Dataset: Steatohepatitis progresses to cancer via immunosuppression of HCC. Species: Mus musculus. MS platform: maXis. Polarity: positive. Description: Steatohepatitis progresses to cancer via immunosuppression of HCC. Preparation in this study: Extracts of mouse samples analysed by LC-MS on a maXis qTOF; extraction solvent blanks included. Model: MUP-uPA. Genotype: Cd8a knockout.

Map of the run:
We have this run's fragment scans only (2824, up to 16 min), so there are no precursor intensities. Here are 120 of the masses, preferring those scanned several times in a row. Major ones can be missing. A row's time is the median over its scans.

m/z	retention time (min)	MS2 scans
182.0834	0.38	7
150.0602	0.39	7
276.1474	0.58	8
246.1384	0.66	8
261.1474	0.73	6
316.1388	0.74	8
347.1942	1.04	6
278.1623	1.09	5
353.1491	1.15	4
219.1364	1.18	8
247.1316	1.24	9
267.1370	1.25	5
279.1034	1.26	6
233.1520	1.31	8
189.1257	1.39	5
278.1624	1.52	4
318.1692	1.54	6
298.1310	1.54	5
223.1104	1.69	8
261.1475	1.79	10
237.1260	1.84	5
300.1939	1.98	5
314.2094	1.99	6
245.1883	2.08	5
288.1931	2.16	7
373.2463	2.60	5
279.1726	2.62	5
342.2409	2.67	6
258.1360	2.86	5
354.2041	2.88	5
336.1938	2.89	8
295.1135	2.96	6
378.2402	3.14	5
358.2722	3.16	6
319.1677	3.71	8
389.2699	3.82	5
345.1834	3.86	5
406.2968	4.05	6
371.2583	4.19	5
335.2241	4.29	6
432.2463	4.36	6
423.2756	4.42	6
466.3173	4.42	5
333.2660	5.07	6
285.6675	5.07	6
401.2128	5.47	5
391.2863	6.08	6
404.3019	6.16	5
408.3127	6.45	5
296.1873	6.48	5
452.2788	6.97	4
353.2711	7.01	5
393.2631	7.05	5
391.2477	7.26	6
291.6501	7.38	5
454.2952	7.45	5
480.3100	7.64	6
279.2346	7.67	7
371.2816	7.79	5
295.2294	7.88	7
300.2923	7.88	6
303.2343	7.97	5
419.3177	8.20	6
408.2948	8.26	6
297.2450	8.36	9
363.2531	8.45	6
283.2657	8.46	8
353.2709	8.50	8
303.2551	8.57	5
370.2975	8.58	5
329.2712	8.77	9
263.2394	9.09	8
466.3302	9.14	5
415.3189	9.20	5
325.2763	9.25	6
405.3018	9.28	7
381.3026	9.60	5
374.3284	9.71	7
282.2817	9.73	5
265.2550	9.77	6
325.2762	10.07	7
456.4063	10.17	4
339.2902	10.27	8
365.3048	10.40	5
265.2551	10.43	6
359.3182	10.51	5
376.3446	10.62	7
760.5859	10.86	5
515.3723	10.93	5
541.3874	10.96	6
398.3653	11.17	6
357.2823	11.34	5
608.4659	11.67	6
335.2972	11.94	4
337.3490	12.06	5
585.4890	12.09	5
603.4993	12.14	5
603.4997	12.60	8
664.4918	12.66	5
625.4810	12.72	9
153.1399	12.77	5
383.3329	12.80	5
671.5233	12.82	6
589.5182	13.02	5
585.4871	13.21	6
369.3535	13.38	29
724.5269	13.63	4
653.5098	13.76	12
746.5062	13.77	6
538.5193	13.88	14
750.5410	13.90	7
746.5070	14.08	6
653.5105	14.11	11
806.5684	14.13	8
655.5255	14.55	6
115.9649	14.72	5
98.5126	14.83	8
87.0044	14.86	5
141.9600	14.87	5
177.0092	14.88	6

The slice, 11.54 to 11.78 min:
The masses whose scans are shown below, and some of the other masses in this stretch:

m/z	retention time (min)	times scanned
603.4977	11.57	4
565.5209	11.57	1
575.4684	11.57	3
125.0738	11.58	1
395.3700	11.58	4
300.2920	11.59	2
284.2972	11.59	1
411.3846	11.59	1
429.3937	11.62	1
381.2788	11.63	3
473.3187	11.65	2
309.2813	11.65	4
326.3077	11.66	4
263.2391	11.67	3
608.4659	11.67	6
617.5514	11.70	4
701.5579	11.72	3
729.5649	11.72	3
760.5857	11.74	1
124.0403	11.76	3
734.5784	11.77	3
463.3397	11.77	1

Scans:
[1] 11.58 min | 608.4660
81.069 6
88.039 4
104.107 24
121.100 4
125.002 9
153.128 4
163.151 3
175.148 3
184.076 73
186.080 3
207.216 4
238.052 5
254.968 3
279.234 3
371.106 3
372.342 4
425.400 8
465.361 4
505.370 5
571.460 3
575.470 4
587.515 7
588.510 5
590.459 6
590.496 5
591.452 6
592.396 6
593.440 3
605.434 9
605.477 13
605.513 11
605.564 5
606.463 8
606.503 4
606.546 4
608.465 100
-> Lipid: LPC 24:0 (C32H66NO7P, [M+H]+).
Peaks:
  88.039 C3H6NO2+
  104.107 C5H14NO+
  153.128 C10H17O+
  175.148 C13H19+
  279.234 C18H31O2+
  425.400 C27H53O3+
  505.370 C27H54O6P+
  590.459 C32H65NO6P+
  608.465 precursor

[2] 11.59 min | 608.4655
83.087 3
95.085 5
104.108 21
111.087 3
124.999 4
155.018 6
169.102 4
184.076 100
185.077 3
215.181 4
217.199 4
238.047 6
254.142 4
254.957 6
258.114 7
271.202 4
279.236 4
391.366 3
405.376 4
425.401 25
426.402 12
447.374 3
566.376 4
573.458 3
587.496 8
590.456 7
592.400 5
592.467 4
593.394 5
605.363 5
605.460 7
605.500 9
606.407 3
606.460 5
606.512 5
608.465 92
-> [M+H]+ of LPC 24:0, C32H66NO7P (rule-based lipid annotation). Branching and the place of the chain on the backbone are not determined.
Peaks:
  95.085 C7H11+
  104.108 C5H14NO+
  238.047 C7H13NO6P+
  425.401 C27H53O3+
  590.456 C32H65NO6P+
  608.465 precursor

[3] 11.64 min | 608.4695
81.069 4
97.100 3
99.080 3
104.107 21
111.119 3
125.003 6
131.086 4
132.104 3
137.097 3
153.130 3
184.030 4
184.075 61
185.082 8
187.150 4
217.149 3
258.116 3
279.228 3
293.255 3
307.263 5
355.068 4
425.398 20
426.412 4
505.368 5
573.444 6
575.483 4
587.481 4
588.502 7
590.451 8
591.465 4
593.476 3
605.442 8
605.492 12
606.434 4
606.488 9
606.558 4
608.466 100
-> Fragments are those of a lysophosphatidylcholine. Mass fits LPC 24:0, C32H66NO7P, as [M+H]+. The spectrum gives chain length, not branching or attachment site.
Peaks:
  81.069 C6H9+
  99.080 C6H11O+
  104.107 C5H14NO+
  111.119 C8H15+
  131.086 C10H11+
  132.104 C6H14NO2+
  137.097 C9H13O+
  153.130 C10H17O+
  184.075 C5H15NO4P+
  185.082 C9H13O4+
  187.150 C14H19+
  307.263 C20H35O2+
  425.398 C27H53O3+
  426.412 C30H52N+
  505.368 C27H54O6P+
  608.466 precursor

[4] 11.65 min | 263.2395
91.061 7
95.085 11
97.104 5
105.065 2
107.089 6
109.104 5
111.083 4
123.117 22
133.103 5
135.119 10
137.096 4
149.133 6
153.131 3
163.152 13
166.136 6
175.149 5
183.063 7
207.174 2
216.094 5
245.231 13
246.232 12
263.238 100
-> Ion formula C18H31O+; adduct and structure open. Possibly formed in the source.

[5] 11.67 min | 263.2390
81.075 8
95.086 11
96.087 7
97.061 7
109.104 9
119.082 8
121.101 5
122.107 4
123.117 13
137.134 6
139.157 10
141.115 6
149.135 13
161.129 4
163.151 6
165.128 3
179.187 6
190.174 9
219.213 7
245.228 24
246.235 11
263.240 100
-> Ion formula C18H31O+; adduct and structure open. A better scan would help confirm this. Confidence 0.91.
Peaks:
  95.086 C7H11+
  121.101 C9H13+
  123.117 C9H15+
  137.134 C10H17+
  165.128 C11H17O+
  219.213 C16H27+
  245.228 C18H29+
  263.240 precursor

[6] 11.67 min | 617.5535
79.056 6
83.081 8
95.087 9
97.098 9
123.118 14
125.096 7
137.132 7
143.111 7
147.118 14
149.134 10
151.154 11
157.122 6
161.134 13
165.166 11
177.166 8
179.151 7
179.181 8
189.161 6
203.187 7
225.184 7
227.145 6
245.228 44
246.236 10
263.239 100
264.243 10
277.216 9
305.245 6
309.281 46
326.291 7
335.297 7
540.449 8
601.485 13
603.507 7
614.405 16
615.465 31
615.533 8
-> Ion formula C40H73O4+; adduct and structure open. Confidence 0.94. Likely class: Fatty Acyls.
Peaks:
  79.056 C6H7+
  95.087 C7H11+
  123.118 C9H15+
  125.096 C8H13O+
  147.118 C11H15+
  149.134 C11H17+
  161.134 C12H17+
  165.166 C12H21+
  177.166 C13H21+
  179.181 C13H23+
  227.145 C16H19O+
  245.228 C18H29+
  263.239 C18H31O+
  277.216 C18H29O2+
  309.281 C20H37O2+
  335.297 C22H39O2+

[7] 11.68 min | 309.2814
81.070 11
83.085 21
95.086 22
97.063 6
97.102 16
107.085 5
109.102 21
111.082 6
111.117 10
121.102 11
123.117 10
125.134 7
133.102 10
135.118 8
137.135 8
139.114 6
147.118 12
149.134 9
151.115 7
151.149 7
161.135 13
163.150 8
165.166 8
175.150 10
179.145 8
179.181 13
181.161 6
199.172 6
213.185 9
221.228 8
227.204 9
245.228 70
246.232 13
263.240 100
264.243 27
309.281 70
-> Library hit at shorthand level: FA 18:2 ethyl ester | C20H36O2 | [M+H]+. The chain is known only by its carbons and double bonds. Compound class: fatty acid ester.
Peaks:
  81.070 C6H9+
  83.085 C6H11+
  95.086 C7H11+
  97.102 C7H13+
  107.085 C8H11+
  109.102 C8H13+
  111.082 C7H11O+
  111.117 C8H15+
  121.102 C9H13+
  123.117 C9H15+
  125.134 C9H17+
  133.102 C10H13+
  135.118 C10H15+
  137.135 C10H17+
  139.114 C9H15O+
  147.118 C11H15+
  149.134 C11H17+
  151.149 C11H19+
  161.135 C12H17+
  163.150 C12H19+
  165.166 C12H21+
  179.145 C12H19O+
  179.181 C13H23+
  181.161 C12H21O+
  199.172 C12H23O2+
  213.185 C13H25O2+
  221.228 C16H29+
  245.228 C18H29+
  263.240 C18H31O+
  309.281 precursor

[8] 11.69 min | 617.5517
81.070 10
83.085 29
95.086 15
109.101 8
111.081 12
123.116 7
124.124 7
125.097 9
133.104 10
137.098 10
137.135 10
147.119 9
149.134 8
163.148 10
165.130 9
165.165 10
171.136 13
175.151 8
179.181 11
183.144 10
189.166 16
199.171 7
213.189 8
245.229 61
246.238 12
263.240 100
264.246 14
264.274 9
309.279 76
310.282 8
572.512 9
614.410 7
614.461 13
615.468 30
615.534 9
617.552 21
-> Appears at about the same time as scan 7, and together they fit one molecule, C20H36O2, as [M+H]+ there and [2M+H]+ here. So this ion is probably C40H73O4+.
Peaks:
  81.070 C6H9+
  83.085 C6H11+
  95.086 C7H11+
  109.101 C8H13+
  111.081 C7H11O+
  125.097 C8H13O+
  137.098 C9H13O+
  147.119 C11H15+
  149.134 C11H17+
  163.148 C12H19+
  165.165 C12H21+
  175.151 C13H19+
  179.181 C13H23+
  189.166 C14H21+
  199.171 C12H23O2+
  245.229 C18H29+
  263.240 C18H31O+
  309.279 C20H37O2+
  617.552 precursor

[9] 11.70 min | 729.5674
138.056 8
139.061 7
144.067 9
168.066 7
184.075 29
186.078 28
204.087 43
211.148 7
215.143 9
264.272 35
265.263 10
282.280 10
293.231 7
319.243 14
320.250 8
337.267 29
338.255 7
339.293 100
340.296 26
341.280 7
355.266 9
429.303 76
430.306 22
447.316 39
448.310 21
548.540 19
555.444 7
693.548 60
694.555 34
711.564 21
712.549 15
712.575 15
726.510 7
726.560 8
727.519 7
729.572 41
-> Precursor loses 2 H2O to 693.548. Low-mass fragments fit 144.067 C6H10NO3+.

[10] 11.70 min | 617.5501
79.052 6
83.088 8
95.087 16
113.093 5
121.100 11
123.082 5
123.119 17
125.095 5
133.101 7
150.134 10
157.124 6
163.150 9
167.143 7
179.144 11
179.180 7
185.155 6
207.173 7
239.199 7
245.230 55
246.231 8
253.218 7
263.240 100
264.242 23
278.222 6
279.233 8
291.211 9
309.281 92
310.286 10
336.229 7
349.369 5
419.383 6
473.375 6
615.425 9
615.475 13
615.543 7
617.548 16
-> Appears at about the same time as scan 7, and together they fit one molecule, C20H36O2, as [M+H]+ there and [2M+H]+ here. So this ion is probably C40H73O4+.
Peaks:
  95.087 C7H11+
  123.082 C8H11O+
  123.119 C9H15+
  133.101 C10H13+
  157.124 C9H17O2+
  163.150 C12H19+
  179.144 C12H19O+
  179.180 C13H23+
  185.155 C11H21O2+
  245.230 C18H29+
  253.218 C16H29O2+
  263.240 C18H31O+
  279.233 C18H31O2+
  291.211 C22H27+
  309.281 C20H37O2+
  617.548 precursor

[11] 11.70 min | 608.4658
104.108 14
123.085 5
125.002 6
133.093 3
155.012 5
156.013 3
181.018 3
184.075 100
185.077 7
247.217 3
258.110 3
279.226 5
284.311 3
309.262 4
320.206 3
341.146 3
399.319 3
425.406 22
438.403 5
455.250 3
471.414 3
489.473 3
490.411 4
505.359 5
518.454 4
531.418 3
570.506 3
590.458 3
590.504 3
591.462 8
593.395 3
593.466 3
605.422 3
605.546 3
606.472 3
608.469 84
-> Level 3: LPC 24:0 | C32H66NO7P | [M+H]+.
Peaks:
  104.108 C5H14NO+
  125.002 C2H6O4P+
  155.012 C3H8O5P+
  184.075 C5H15NO4P+
  608.469 precursor

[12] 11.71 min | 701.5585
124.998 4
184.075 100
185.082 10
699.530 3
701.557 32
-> C39H78N2O6P+; most likely C39H77N2O6P as [M+H]+. No structure assigned. Confidence 0.86. Likely class: Sphingolipids.
Peaks:
  184.075 C5H15NO4P+
  701.557 precursor

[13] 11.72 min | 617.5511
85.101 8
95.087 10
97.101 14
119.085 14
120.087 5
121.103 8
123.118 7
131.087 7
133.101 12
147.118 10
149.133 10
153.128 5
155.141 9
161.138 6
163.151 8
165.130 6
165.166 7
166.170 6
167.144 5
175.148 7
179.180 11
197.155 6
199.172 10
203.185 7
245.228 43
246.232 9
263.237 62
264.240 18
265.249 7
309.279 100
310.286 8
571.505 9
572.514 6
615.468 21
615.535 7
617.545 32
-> Elutes with scan 7, and the two masses fit one molecule, C20H36O2, as [M+H]+ there and [2M+H]+ here. That would make the ion C40H73O4+.
Peaks:
  85.101 C6H13+
  95.087 C7H11+
  97.101 C7H13+
  119.085 C9H11+
  121.103 C9H13+
  123.118 C9H15+
  131.087 C10H11+
  133.101 C10H13+
  147.118 C11H15+
  149.133 C11H17+
  153.128 C10H17O+
  163.151 C12H19+
  165.130 C11H17O+
  165.166 C12H21+
  167.144 C11H19O+
  179.180 C13H23+
  197.155 C12H21O2+
  199.172 C12H23O2+
  245.228 C18H29+
  263.237 C18H31O+
  309.279 C20H37O2+

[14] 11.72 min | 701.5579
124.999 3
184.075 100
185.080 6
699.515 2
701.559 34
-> [M+H]+ of SM 34:2;O2, C39H77N2O6P. Confidence 0.99.
Peaks:
  184.075 C5H15NO4P+
  701.559 precursor

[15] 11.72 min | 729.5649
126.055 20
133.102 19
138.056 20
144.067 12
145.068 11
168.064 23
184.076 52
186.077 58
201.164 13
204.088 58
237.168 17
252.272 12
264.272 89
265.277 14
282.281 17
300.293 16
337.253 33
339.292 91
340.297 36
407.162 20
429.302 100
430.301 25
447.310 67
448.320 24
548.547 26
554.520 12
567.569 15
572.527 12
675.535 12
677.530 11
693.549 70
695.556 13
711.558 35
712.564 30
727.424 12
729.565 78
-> Precursor loses H2O to 711.558, 2 H2O to 693.549, 3 H2O to 675.535. Low-mass fragments fit 144.067 C6H10NO3+. Candidate ion formulas, none certain: C40H77N2O9+, score 0.37.

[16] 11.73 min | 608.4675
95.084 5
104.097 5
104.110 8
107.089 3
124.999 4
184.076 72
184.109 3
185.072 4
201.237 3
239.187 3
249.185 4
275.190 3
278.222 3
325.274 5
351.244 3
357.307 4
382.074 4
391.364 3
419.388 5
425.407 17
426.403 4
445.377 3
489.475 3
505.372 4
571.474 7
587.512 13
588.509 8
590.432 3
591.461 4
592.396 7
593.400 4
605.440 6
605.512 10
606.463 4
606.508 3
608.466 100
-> Probably PC O-24:0, C32H66NO7P, as [M+H]+. Confidence 0.75.
Peaks:
  249.185 C16H25O2+
  325.274 C20H37O3+
  608.466 precursor

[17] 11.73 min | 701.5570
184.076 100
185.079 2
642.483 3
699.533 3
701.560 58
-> C39H78N2O6P+; most likely C39H77N2O6P as [M+H]+. No structure assigned. A better scan would help confirm this. Confidence 0.79.

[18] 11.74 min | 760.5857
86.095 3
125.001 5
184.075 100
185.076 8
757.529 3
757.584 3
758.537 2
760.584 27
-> Level 3: PC 34:1 | C42H82NO8P | [M+H]+. Sum composition; the individual chains are not resolved.
Peaks:
  125.001 C2H6O4P+
  760.584 precursor

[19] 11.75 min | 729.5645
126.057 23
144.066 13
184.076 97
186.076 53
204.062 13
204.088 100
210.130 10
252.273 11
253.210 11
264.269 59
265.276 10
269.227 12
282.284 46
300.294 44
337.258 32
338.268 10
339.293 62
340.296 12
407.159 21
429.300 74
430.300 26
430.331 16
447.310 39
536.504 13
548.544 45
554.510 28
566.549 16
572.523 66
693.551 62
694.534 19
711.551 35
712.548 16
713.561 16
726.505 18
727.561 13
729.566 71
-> Precursor loses H2O to 711.551. Low-mass fragments fit 126.057 C6H8NO2+. Candidate ion formulas, none certain: C40H77N2O9+, score 0.27.

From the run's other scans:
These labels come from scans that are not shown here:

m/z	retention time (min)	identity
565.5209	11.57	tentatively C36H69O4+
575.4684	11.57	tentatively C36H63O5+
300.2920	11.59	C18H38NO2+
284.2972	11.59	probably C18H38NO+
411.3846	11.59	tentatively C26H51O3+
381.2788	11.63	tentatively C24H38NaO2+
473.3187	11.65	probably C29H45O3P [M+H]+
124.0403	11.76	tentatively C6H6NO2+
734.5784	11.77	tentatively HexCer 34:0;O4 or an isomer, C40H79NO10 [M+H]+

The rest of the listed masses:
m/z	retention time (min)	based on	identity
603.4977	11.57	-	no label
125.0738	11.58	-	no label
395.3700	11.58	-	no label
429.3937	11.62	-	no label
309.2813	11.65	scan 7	putatively FA 18:2 ethyl ester, C20H36O2 [M+H]+
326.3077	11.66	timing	probably [M+NH4]+ of the molecule that gives 309.2813 (putatively FA 18:2 ethyl ester)
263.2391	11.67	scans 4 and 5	probably C18H31O+
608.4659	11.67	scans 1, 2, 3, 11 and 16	LPC 24:0, C32H66NO7P [M+H]+
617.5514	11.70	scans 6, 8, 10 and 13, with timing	probably [2M+H]+ of the molecule that gives 309.2813 (putatively FA 18:2 ethyl ester)
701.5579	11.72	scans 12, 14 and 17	SM 34:2;O2, C39H77N2O6P [M+H]+
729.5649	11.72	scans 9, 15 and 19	no label
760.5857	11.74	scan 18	PC 34:1, C42H82NO8P [M+H]+
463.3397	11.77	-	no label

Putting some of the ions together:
- At 11.65 min, 3 masses probably come from one molecule, putatively FA 18:2 ethyl ester (C20H36O2): 309.2813 [M+H]+, 326.3077 [M+NH4]+ and 617.5514 [2M+H]+.